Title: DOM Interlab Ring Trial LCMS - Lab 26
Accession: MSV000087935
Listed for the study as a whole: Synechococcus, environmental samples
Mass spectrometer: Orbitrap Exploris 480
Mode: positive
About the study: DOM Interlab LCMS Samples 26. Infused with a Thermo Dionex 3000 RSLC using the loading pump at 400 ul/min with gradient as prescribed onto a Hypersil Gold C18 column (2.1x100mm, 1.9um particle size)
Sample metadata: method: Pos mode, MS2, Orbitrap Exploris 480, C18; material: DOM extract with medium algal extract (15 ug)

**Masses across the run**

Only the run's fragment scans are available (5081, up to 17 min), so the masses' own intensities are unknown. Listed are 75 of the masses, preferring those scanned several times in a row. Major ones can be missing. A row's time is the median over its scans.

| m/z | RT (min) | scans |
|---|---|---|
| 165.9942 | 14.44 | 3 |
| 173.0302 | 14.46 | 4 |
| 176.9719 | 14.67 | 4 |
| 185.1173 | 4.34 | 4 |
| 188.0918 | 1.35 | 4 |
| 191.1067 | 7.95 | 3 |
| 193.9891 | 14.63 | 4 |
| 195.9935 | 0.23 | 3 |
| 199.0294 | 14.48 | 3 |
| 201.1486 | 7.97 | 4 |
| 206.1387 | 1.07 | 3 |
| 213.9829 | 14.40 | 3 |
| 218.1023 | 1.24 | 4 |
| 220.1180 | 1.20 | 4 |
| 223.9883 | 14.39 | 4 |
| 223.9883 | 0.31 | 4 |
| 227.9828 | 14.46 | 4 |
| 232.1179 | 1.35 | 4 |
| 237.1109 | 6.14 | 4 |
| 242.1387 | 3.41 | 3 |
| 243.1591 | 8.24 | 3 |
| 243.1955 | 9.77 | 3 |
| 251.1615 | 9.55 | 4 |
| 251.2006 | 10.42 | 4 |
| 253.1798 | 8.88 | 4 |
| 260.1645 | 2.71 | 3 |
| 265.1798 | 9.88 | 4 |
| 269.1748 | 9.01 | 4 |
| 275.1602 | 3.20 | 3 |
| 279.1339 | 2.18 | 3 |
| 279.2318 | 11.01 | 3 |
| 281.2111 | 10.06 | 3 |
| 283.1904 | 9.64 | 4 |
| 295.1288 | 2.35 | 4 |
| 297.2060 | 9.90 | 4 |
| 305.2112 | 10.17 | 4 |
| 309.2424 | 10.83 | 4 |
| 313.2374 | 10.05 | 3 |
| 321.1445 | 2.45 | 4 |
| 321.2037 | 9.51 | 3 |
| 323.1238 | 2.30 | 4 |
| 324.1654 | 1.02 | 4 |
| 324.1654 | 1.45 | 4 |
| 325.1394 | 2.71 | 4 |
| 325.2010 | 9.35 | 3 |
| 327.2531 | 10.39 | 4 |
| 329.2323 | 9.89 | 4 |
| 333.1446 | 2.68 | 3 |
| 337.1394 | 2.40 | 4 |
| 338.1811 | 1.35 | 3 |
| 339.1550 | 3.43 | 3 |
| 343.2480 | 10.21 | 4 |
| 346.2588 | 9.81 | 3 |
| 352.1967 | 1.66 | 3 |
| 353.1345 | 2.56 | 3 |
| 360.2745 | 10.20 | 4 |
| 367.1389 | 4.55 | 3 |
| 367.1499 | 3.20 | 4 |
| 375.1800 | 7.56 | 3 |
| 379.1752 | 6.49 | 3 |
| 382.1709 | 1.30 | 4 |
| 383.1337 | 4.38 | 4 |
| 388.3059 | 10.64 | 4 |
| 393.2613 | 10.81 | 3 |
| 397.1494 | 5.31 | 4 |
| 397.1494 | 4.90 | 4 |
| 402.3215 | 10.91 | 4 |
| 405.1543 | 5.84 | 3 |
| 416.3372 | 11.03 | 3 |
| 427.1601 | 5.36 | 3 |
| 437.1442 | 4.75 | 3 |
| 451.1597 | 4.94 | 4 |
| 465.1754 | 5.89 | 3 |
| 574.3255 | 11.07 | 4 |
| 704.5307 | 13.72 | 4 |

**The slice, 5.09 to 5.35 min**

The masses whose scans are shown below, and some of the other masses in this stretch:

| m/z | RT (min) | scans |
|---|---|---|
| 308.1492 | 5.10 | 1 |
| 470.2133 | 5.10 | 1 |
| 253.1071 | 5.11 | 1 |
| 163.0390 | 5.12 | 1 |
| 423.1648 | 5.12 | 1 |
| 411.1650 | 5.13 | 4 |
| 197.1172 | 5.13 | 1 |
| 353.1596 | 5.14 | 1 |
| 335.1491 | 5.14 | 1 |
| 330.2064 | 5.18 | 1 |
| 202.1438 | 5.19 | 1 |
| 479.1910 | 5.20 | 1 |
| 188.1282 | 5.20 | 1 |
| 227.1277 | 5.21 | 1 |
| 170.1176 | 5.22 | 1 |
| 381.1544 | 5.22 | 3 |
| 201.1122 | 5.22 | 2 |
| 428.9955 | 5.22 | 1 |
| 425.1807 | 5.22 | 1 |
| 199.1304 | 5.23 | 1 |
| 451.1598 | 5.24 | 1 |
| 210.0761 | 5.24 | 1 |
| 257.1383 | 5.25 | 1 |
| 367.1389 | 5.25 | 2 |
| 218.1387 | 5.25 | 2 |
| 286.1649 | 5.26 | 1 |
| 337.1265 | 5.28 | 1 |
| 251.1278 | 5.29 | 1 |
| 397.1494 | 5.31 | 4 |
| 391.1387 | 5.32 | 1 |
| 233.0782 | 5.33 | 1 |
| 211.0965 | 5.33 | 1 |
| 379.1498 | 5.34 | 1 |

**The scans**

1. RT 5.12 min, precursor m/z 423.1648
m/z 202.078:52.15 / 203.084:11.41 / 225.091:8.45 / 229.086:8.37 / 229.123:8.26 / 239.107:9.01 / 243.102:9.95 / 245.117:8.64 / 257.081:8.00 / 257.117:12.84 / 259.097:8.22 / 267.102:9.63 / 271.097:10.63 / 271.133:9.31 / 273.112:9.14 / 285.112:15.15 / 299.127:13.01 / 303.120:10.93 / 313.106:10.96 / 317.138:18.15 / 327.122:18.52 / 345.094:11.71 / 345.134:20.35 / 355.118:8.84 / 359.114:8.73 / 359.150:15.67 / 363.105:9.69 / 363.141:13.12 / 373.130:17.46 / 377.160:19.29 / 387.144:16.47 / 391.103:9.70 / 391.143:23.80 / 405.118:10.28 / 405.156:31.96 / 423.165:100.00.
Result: Likely formula C21H26O9 ([M+H]+, ion C21H27O9+). Estimated probability 0.87.
Peak formulas, by exact mass: m/z 225.091 C15H13O2+ (loss of C6H14O7); m/z 229.086 C14H13O3+ (loss of C7H14O6); m/z 229.123 C15H17O2+ (loss of C6H10O7); m/z 239.107 C16H15O2+ (loss of C5H12O7); m/z 243.102 C15H15O3+ (loss of C6H12O6); m/z 245.117 C15H17O3+ (loss of C6H10O6); m/z 257.081 C15H13O4+ (loss of C6H14O5); m/z 257.117 C16H17O3+ (loss of C5H10O6); m/z 259.097 C15H15O4+ (loss of C6H12O5); m/z 271.097 C16H15O4+ (loss of C5H12O5); m/z 271.133 C17H19O3+ (loss of C4H8O6); m/z 273.112 C16H17O4+ (loss of C5H10O5); m/z 285.112 C17H17O4+ (loss of C4H10O5); m/z 299.127 C18H19O4+ (loss of C3H8O5); m/z 317.138 C18H21O5+ (loss of C3H6O4); m/z 327.122 C19H19O5+; m/z 345.134 C19H21O6+ (loss of C2H6O3); m/z 355.118 C20H19O6+; m/z 359.150 C20H23O6+ (loss of CH2O2 + H2O); m/z 377.160 C20H25O7+ (loss of CH2O2); m/z 387.144 C21H23O7+ (loss of 2 H2O); m/z 423.165 C21H27O9+ precursor

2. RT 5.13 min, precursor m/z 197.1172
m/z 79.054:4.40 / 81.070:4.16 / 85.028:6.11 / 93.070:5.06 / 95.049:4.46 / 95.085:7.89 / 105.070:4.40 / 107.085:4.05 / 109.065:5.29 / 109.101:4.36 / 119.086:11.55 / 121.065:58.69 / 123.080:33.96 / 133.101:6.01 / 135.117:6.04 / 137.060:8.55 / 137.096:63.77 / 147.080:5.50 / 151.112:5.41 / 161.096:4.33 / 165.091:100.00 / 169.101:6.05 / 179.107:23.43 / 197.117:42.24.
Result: Ion formula C11H17O3+; adduct and structure open. Estimated probability 1.00.
Peak formulas, by exact mass: m/z 79.054 C6H7+ (loss of C5H10O3); m/z 81.070 C6H9+ (loss of C5H8O3); m/z 85.028 C4H5O2+ (loss of C7H12O); m/z 93.070 C7H9+ (loss of C4H8O3); m/z 95.049 C6H7O+ (loss of C5H10O2); m/z 95.085 C7H11+ (loss of C4H6O3); m/z 105.070 C8H9+ (loss of C3H8O3); m/z 107.085 C8H11+ (loss of C3H6O3); m/z 109.065 C7H9O+ (loss of C4H8O2); m/z 109.101 C8H13+ (loss of C3H4O3); m/z 119.086 C9H11+ (loss of C2H6O3); m/z 121.065 C8H9O+ (loss of C3H8O2); m/z 123.080 C8H11O+ (loss of C3H6O2); m/z 133.101 C10H13+ (loss of CH2O2 + H2O); m/z 135.117 C10H15+ (loss of CH2O3); m/z 137.060 C8H9O2+ (loss of C3H8O); m/z 137.096 C9H13O+ (loss of C2H4O2); m/z 147.080 C10H11O+; m/z 151.112 C10H15O+ (loss of CH2O2); m/z 161.096 C11H13O+ (loss of 2 H2O); m/z 165.091 C10H13O2+ (loss of CH4O); m/z 179.107 C11H15O2+ (loss of H2O); m/z 197.117 C11H17O3+ precursor

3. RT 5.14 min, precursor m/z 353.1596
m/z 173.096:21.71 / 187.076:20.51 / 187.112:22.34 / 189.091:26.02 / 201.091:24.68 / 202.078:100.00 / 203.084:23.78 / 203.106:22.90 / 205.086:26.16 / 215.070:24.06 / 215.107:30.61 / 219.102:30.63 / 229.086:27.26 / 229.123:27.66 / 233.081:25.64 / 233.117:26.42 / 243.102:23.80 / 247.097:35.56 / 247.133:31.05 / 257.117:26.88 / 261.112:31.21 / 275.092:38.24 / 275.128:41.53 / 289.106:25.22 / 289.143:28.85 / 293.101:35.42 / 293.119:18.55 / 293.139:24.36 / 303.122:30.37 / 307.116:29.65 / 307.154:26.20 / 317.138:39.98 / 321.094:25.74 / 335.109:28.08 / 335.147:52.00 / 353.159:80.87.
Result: Likely formula C18H24O7 ([M+H]+, ion C18H25O7+). Estimated probability 0.88.
Peak formulas, by exact mass: m/z 173.096 C12H13O+ (loss of C6H12O6); m/z 187.076 C12H11O2+ (loss of C6H14O5); m/z 187.112 C13H15O+ (loss of C5H10O6); m/z 189.091 C12H13O2+ (loss of C6H12O5); m/z 201.091 C13H13O2+ (loss of C5H12O5); m/z 203.106 C13H15O2+ (loss of C5H10O5); m/z 205.086 C12H13O3+ (loss of C6H12O4); m/z 215.107 C14H15O2+ (loss of C4H10O5); m/z 219.102 C13H15O3+ (loss of C5H10O4); m/z 229.123 C15H17O2+ (loss of C3H8O5); m/z 233.081 C13H13O4+ (loss of C5H12O3); m/z 233.117 C14H17O3+ (loss of C4H8O4); m/z 243.102 C15H15O3+; m/z 247.097 C14H15O4+ (loss of C4H10O3); m/z 247.133 C15H19O3+ (loss of C3H6O4); m/z 257.117 C16H17O3+; m/z 261.112 C15H17O4+ (loss of C3H8O3); m/z 275.092 C15H15O5+; m/z 275.128 C16H19O4+ (loss of C2H6O3); m/z 289.143 C17H21O4+ (loss of CH2O2 + H2O); m/z 293.139 C16H21O5+ (loss of C2H4O2); m/z 303.122 C17H19O5+; m/z 307.154 C17H23O5+ (loss of CH2O2); m/z 317.138 C18H21O5+ (loss of 2 H2O); m/z 353.159 C18H25O7+ precursor

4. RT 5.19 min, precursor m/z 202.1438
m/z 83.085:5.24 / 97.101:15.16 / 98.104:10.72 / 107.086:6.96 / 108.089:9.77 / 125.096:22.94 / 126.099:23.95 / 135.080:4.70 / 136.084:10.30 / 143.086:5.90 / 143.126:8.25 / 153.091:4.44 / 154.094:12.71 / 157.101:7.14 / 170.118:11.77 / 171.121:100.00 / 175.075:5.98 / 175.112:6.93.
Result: Ion formula C10H20NO3+; adduct and structure open. Some main peaks are unassigned, so the spectrum may be mixed.

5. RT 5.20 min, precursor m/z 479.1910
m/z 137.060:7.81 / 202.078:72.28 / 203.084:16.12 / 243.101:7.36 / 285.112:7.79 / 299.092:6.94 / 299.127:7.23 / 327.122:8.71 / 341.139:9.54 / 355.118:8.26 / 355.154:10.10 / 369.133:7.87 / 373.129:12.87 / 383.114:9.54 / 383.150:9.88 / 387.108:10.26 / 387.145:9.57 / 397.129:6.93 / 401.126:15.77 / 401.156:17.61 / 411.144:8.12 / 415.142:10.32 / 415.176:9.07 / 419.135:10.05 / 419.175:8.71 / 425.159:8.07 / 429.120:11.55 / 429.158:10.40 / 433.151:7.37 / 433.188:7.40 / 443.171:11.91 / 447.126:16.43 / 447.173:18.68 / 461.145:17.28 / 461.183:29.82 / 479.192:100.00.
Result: Tentative composition C24H31O10+. The call may need more than this one scan.

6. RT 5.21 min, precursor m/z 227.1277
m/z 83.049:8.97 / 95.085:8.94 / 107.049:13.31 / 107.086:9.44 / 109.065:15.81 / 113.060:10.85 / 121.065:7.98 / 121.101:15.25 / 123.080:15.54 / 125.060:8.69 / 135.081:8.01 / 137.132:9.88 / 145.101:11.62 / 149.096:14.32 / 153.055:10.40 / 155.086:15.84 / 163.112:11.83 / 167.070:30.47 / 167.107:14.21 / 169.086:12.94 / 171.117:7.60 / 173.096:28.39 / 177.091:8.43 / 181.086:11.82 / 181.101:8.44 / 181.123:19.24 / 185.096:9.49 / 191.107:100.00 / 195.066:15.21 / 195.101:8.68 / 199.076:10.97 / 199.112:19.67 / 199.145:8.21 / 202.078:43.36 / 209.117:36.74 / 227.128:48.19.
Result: Likely formula C12H18O4 ([M+H]+, ion C12H19O4+). Estimated probability 0.92.
Peak formulas, by exact mass: m/z 83.049 C5H7O+ (loss of C7H12O3); m/z 95.085 C7H11+ (loss of C5H8O4); m/z 107.049 C7H7O+ (loss of C5H12O3); m/z 107.086 C8H11+ (loss of C4H8O4); m/z 109.065 C7H9O+ (loss of C5H10O3); m/z 113.060 C6H9O2+ (loss of C6H10O2); m/z 121.065 C8H9O+ (loss of C4H10O3); m/z 121.101 C9H13+ (loss of C3H6O4); m/z 123.080 C8H11O+ (loss of C4H8O3); m/z 125.060 C7H9O2+ (loss of C5H10O2); m/z 135.081 C9H11O+ (loss of C3H8O3); m/z 137.132 C10H17+ (loss of C2H2O4); m/z 145.101 C11H13+; m/z 149.096 C10H13O+ (loss of C2H6O3); m/z 153.055 C8H9O3+ (loss of C4H10O); m/z 155.086 C12H11+; m/z 163.112 C11H15O+ (loss of CH2O2 + H2O); m/z 167.070 C9H11O3+ (loss of C3H8O); m/z 167.107 C10H15O2+ (loss of C2H4O2); m/z 169.086 C9H13O3+ (loss of C3H6O); m/z 173.096 C12H13O+ (loss of 3 H2O); m/z 177.091 C11H13O2+; m/z 181.086 C10H13O3+ (loss of C2H6O); m/z 181.123 C11H17O2+ (loss of CH2O2); m/z 191.107 C12H15O2+ (loss of 2 H2O); m/z 195.101 C11H15O3+ (loss of CH4O); m/z 209.117 C12H17O3+ (loss of H2O); m/z 227.128 C12H19O4+ precursor
Possible structures for C12H18O4 [M+H]+ (probability): 12-hydroxyjasmonic acid, O=C(O)CC1CCC(=O)C1CC=CCCO, p=0.06; something else, p=0.94

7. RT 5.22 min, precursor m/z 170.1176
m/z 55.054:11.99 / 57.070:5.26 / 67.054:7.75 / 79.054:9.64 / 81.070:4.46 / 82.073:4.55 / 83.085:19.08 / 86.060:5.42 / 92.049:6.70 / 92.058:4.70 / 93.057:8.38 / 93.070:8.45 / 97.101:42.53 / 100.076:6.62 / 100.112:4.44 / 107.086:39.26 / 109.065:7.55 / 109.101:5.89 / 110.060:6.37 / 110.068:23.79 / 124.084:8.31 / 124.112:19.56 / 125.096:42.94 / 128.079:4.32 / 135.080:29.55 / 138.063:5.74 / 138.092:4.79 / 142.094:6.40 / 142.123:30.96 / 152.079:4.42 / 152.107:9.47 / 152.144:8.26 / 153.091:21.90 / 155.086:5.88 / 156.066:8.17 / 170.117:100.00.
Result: Ion formula C9H16NO2+; adduct and structure open. Estimated probability 1.00.
Peak formulas, by exact mass: m/z 55.054 C4H7+ (loss of C5H9NO2); m/z 57.070 C4H9+ (loss of C5H7NO2); m/z 67.054 C5H7+ (loss of C4H9NO2); m/z 79.054 C6H7+ (loss of C3H9NO2); m/z 81.070 C6H9+ (loss of C3H7NO2); m/z 83.085 C6H11+ (loss of C3H5NO2); m/z 86.060 C4H8NO+ (loss of C5H8O); m/z 92.049 C6H6N+; m/z 93.057 C6H7N+•; m/z 93.070 C7H9+ (loss of C2H7NO2); m/z 97.101 C7H13+ (loss of C2H3NO2); m/z 100.076 C5H10NO+ (loss of C4H6O); m/z 100.112 C6H14N+ (loss of C3H2O2); m/z 107.086 C8H11+ (loss of CH5NO2); m/z 109.065 C7H9O+ (loss of C2H7NO); m/z 109.101 C8H13+ (loss of CH3NO2); m/z 110.060 C6H8NO+ (loss of C3H8O); m/z 124.112 C8H14N+ (loss of CH2O2); m/z 125.096 C8H13O+ (loss of CH3NO); m/z 135.080 C9H11O+ (loss of H2O + NH3); m/z 138.092 C8H12NO+ (loss of CH4O); m/z 142.123 C8H16NO+ (loss of CO); m/z 152.107 C9H14NO+ (loss of H2O); m/z 153.091 C9H13O2+ (loss of NH3); m/z 170.117 C9H16NO2+ precursor

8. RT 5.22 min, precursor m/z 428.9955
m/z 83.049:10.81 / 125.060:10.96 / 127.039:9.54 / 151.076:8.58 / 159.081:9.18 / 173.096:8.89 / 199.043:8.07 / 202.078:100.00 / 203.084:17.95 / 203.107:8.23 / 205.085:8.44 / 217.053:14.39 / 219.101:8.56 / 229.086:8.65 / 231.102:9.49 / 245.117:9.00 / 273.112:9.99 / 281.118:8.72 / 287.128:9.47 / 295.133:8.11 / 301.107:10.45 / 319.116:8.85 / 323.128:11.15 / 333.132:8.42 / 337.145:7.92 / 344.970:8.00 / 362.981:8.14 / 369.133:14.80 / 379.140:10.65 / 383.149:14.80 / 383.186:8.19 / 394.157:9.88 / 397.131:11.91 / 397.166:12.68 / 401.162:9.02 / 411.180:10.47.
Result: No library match. No formula scored well. Small ions: 151.076 C9H11O2+, 127.039 C6H7O3+, 125.060 C7H9O2+, 83.049 C5H7O+.

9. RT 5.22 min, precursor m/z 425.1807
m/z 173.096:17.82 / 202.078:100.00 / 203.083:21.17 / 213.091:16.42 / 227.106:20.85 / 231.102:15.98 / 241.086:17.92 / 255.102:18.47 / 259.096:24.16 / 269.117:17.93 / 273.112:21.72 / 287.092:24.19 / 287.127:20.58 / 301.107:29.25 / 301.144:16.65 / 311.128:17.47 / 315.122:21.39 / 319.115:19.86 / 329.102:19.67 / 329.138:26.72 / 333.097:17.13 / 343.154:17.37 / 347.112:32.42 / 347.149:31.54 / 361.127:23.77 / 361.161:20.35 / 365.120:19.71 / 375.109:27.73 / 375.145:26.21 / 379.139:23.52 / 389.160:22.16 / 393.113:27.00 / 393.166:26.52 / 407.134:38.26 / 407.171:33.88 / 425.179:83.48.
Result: Tentative composition C21H29O9+. Estimated probability 0.72.
Peak formulas, by exact mass: m/z 173.096 C12H13O+; m/z 213.091 C14H13O2+; m/z 227.106 C15H15O2+ (loss of C6H14O7); m/z 231.102 C14H15O3+ (loss of C7H14O6); m/z 259.096 C15H15O4+ (loss of C6H14O5); m/z 273.112 C16H17O4+ (loss of C5H12O5); m/z 287.127 C17H19O4+ (loss of C4H10O5); m/z 301.144 C18H21O4+ (loss of C3H8O5); m/z 311.128 C19H19O4+; m/z 315.122 C18H19O5+; m/z 329.102 C18H17O6+; m/z 329.138 C19H21O5+; m/z 343.154 C20H23O5+; m/z 347.112 C18H19O7+; m/z 347.149 C19H23O6+ (loss of C2H6O3); m/z 375.145 C20H23O7+; m/z 379.139 C19H23O8+ (loss of C2H6O); m/z 389.160 C21H25O7+ (loss of 2 H2O); m/z 425.179 C21H29O9+ precursor

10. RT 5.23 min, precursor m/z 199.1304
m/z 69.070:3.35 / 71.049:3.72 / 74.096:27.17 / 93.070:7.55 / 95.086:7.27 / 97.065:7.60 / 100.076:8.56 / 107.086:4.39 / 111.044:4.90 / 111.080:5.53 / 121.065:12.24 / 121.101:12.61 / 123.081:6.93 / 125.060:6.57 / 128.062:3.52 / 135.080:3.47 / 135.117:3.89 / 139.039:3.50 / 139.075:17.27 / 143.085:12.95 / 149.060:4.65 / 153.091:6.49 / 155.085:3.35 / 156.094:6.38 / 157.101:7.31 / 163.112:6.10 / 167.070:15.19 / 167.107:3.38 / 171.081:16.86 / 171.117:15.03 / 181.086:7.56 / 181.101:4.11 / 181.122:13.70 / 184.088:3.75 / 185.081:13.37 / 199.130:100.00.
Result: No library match. No formula scored well. Small ions: 139.075 C8H11O2+, 125.060 C7H9O2+, 123.081 C8H11O+, 74.096 C4H12N+.

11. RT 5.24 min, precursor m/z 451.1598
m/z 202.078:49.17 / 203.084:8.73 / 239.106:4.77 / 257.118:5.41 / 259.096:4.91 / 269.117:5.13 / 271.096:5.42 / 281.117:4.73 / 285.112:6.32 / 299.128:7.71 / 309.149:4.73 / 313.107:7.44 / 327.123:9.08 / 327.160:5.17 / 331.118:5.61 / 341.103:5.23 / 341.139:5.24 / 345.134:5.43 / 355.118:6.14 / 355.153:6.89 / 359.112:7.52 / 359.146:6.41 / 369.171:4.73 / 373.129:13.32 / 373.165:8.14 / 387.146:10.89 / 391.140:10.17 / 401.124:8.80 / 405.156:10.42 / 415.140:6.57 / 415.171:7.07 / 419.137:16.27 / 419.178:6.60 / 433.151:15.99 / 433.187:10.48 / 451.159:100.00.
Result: Ion formula C22H27O10+; adduct and structure open. Estimated probability 0.91.
Peak formulas, by exact mass: m/z 239.106 C16H15O2+; m/z 257.118 C16H17O3+ (loss of C6H10O7); m/z 259.096 C15H15O4+ (loss of C7H12O6); m/z 269.117 C17H17O3+ (loss of C5H10O7); m/z 271.096 C16H15O4+ (loss of C6H12O6); m/z 281.117 C18H17O3+ (loss of C4H10O7); m/z 285.112 C17H17O4+ (loss of C5H10O6); m/z 299.128 C18H19O4+ (loss of C4H8O6); m/z 309.149 C20H21O3+ (loss of C2H6O7); m/z 313.107 C18H17O5+ (loss of C4H10O5); m/z 327.123 C19H19O5+ (loss of C3H8O5); m/z 327.160 C20H23O4+ (loss of C2H4O6); m/z 331.118 C18H19O6+ (loss of C4H8O4); m/z 341.103 C19H17O6+; m/z 341.139 C20H21O5+ (loss of C2H6O5); m/z 345.134 C19H21O6+ (loss of C3H6O4); m/z 355.118 C20H19O6+; m/z 355.153 C21H23O5+ (loss of CH4O5); m/z 359.112 C19H19O7+ (loss of C3H8O3); m/z 373.129 C20H21O7+ (loss of C2H6O3); m/z 373.165 C21H25O6+ (loss of CH2O4); m/z 401.124 C21H21O8+; m/z 405.156 C21H25O8+ (loss of CH2O2); m/z 415.140 C22H23O8+ (loss of 2 H2O); m/z 451.159 C22H27O10+ precursor

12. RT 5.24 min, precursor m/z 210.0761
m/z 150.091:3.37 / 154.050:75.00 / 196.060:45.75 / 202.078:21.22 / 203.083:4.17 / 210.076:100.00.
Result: Tentative composition C10H12NO4+. Estimated probability 0.63.
Peak formulas, by exact mass: m/z 154.050 C7H8NO3+ (loss of C3H4O); m/z 196.060 C9H10NO4+ (loss of CH2); m/z 210.076 C10H12NO4+ precursor

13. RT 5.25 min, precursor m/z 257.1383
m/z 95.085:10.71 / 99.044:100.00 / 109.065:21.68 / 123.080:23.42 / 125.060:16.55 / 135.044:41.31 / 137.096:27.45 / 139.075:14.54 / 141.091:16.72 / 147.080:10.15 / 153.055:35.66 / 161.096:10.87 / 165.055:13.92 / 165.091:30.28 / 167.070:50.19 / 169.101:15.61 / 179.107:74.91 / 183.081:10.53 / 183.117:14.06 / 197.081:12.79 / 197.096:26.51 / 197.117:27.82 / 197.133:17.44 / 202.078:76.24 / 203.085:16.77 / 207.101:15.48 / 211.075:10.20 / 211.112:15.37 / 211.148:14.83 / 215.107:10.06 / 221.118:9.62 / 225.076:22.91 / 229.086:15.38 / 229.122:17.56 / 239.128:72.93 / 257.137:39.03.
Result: Likely formula C13H20O5 ([M+H]+, ion C13H21O5+). Estimated probability 0.87.
Peak formulas, by exact mass: m/z 95.085 C7H11+ (loss of C6H10O5); m/z 99.044 C5H7O2+ (loss of C8H14O3); m/z 109.065 C7H9O+ (loss of C6H12O4); m/z 123.080 C8H11O+ (loss of C5H10O4); m/z 125.060 C7H9O2+ (loss of C6H12O3); m/z 135.044 C8H7O2+; m/z 137.096 C9H13O+ (loss of C4H8O4); m/z 139.075 C8H11O2+ (loss of C5H10O3); m/z 141.091 C8H13O2+ (loss of C5H8O3); m/z 147.080 C10H11O+; m/z 153.055 C8H9O3+ (loss of C5H12O2); m/z 161.096 C11H13O+; m/z 165.091 C10H13O2+ (loss of C3H8O3); m/z 167.070 C9H11O3+ (loss of C4H10O2); m/z 179.107 C11H15O2+ (loss of C2H6O3); m/z 197.081 C10H13O4+ (loss of C3H8O); m/z 197.117 C11H17O3+ (loss of C2H4O2); m/z 207.101 C12H15O3+; m/z 221.118 C13H17O3+ (loss of 2 H2O); m/z 239.128 C13H19O4+ (loss of H2O); m/z 257.137 C13H21O5+ precursor

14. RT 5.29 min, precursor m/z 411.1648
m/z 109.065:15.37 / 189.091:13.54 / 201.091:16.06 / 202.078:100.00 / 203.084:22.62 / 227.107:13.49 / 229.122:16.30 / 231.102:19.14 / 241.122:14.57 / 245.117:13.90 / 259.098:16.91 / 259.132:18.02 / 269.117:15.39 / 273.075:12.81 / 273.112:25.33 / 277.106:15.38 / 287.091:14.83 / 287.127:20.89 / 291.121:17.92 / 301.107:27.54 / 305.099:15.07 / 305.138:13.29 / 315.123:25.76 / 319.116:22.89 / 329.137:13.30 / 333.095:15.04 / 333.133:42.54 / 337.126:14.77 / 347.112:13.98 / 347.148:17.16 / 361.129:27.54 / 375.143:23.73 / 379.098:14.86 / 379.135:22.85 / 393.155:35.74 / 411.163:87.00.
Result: Likely formula C20H26O9 ([M+H]+, ion C20H27O9+). Estimated probability 0.89.
Peak formulas, by exact mass: m/z 109.065 C7H9O+; m/z 189.091 C12H13O2+; m/z 201.091 C13H13O2+; m/z 227.107 C15H15O2+ (loss of C5H12O7); m/z 229.122 C15H17O2+ (loss of C5H10O7); m/z 231.102 C14H15O3+ (loss of C6H12O6); m/z 241.122 C16H17O2+ (loss of C4H10O7); m/z 245.117 C15H17O3+ (loss of C5H10O6); m/z 259.132 C16H19O3+ (loss of C4H8O6); m/z 269.117 C17H17O3+; m/z 273.112 C16H17O4+ (loss of C4H10O5); m/z 287.127 C17H19O4+ (loss of C3H8O5); m/z 301.107 C17H17O5+; m/z 305.138 C17H21O5+ (loss of C3H6O4); m/z 315.123 C18H19O5+; m/z 329.137 C19H21O5+; m/z 333.133 C18H21O6+ (loss of C2H6O3); m/z 347.112 C18H19O7+; m/z 347.148 C19H23O6+ (loss of CH2O2 + H2O); m/z 361.129 C19H21O7+; m/z 375.143 C20H23O7+ (loss of 2 H2O); m/z 393.155 C20H25O8+ (loss of H2O); m/z 411.163 C20H27O9+ precursor

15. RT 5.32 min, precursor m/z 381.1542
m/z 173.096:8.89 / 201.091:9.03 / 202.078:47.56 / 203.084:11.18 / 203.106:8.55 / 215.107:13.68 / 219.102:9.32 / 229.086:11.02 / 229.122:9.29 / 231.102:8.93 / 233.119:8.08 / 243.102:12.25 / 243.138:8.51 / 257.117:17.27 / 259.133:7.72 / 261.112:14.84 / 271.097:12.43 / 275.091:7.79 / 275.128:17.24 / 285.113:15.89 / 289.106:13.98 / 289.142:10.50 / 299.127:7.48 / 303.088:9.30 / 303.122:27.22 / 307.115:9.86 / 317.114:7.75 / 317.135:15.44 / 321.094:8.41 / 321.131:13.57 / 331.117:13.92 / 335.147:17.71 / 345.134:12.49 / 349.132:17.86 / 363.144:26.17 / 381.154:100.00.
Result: Likely formula C19H24O8 ([M+H]+, ion C19H25O8+). Estimated probability 0.95.
Peak formulas, by exact mass: m/z 173.096 C12H13O+; m/z 201.091 C13H13O2+ (loss of C6H12O6); m/z 203.106 C13H15O2+ (loss of C6H10O6); m/z 215.107 C14H15O2+ (loss of C5H10O6); m/z 219.102 C13H15O3+ (loss of C6H10O5); m/z 229.086 C14H13O3+ (loss of C5H12O5); m/z 229.122 C15H17O2+ (loss of C4H8O6); m/z 231.102 C14H15O3+ (loss of C5H10O5); m/z 243.102 C15H15O3+ (loss of C4H10O5); m/z 243.138 C16H19O2+ (loss of C3H6O6); m/z 257.117 C16H17O3+ (loss of C3H8O5); m/z 259.133 C16H19O3+ (loss of C3H6O5); m/z 261.112 C15H17O4+ (loss of C4H8O4); m/z 271.097 C16H15O4+; m/z 275.091 C15H15O5+ (loss of C4H10O3); m/z 275.128 C16H19O4+ (loss of C3H6O4); m/z 285.113 C17H17O4+; m/z 299.127 C18H19O4+; m/z 303.122 C17H19O5+ (loss of C2H6O3); m/z 331.117 C18H19O6+; m/z 345.134 C19H21O6+ (loss of 2 H2O); m/z 363.144 C19H23O7+ (loss of H2O); m/z 381.154 C19H25O8+ precursor

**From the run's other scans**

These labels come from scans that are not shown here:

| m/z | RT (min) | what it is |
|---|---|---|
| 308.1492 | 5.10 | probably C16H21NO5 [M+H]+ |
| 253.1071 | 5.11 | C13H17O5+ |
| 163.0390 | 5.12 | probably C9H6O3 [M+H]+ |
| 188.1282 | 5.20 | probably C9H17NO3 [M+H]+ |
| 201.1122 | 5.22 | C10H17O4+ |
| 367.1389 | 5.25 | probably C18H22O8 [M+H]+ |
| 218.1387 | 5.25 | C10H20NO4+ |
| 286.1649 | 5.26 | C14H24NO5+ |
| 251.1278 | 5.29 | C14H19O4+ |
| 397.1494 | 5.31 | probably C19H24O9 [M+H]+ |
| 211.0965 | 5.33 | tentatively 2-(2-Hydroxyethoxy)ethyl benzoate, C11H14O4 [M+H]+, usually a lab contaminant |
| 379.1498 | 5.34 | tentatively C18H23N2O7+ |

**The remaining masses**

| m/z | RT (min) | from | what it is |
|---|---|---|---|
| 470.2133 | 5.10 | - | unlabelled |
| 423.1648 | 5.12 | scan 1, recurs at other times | probably C21H26O9 [M+H]+ (perhaps background, or a peak's tail) |
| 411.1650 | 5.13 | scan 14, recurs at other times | probably C20H26O9 [M+H]+ (perhaps background, or a peak's tail) |
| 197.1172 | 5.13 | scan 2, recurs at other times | C11H17O3+ (perhaps background, or a peak's tail) |
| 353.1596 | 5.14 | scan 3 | probably C18H24O7 [M+H]+ |
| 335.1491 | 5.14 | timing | probably [M+H-H2O]+ of the molecule that gives 353.1596 (C18H24O7) |
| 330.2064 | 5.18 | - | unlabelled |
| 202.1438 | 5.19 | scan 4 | probably C10H20NO3+ (the spectrum may be mixed) |
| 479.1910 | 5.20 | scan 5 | tentatively C24H31O10+ |
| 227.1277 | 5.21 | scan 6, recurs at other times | probably C12H18O4 [M+H]+ (perhaps background, or a peak's tail) |
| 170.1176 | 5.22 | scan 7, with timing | probably [M+H-H2O]+ of the molecule that gives 188.1282 (C9H17NO3) |
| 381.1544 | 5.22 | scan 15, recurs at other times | probably C19H24O8 [M+H]+ (perhaps background, or a peak's tail) |
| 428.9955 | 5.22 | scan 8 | unlabelled |
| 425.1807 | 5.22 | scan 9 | tentatively C21H29O9+ |
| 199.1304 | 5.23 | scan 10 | unlabelled |
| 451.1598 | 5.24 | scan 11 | C22H27O10+ |
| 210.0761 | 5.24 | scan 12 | tentatively C10H12NO4+ |
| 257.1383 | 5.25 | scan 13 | probably C13H20O5 [M+H]+ |
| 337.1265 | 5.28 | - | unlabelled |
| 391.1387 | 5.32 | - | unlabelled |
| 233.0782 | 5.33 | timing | probably [M+Na]+ of the molecule that gives 211.0965 (tentatively 2-(2-Hydroxyethoxy)ethyl benzoate), usually a lab contaminant |

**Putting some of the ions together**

- At 5.14 min, 2 masses probably come from one molecule, C18H24O7: 353.1596 [M+H]+ and 335.1491 [M+H-H2O]+.
- At 5.20 min, 2 masses probably come from one molecule, C9H17NO3: 188.1282 [M+H]+ and 170.1176 [M+H-H2O]+.
- At 5.33 min, 2 masses probably come from one molecule, tentatively 2-(2-Hydroxyethoxy)ethyl benzoate (C11H14O4), usually a lab contaminant: 211.0965 [M+H]+ and 233.0782 [M+Na]+.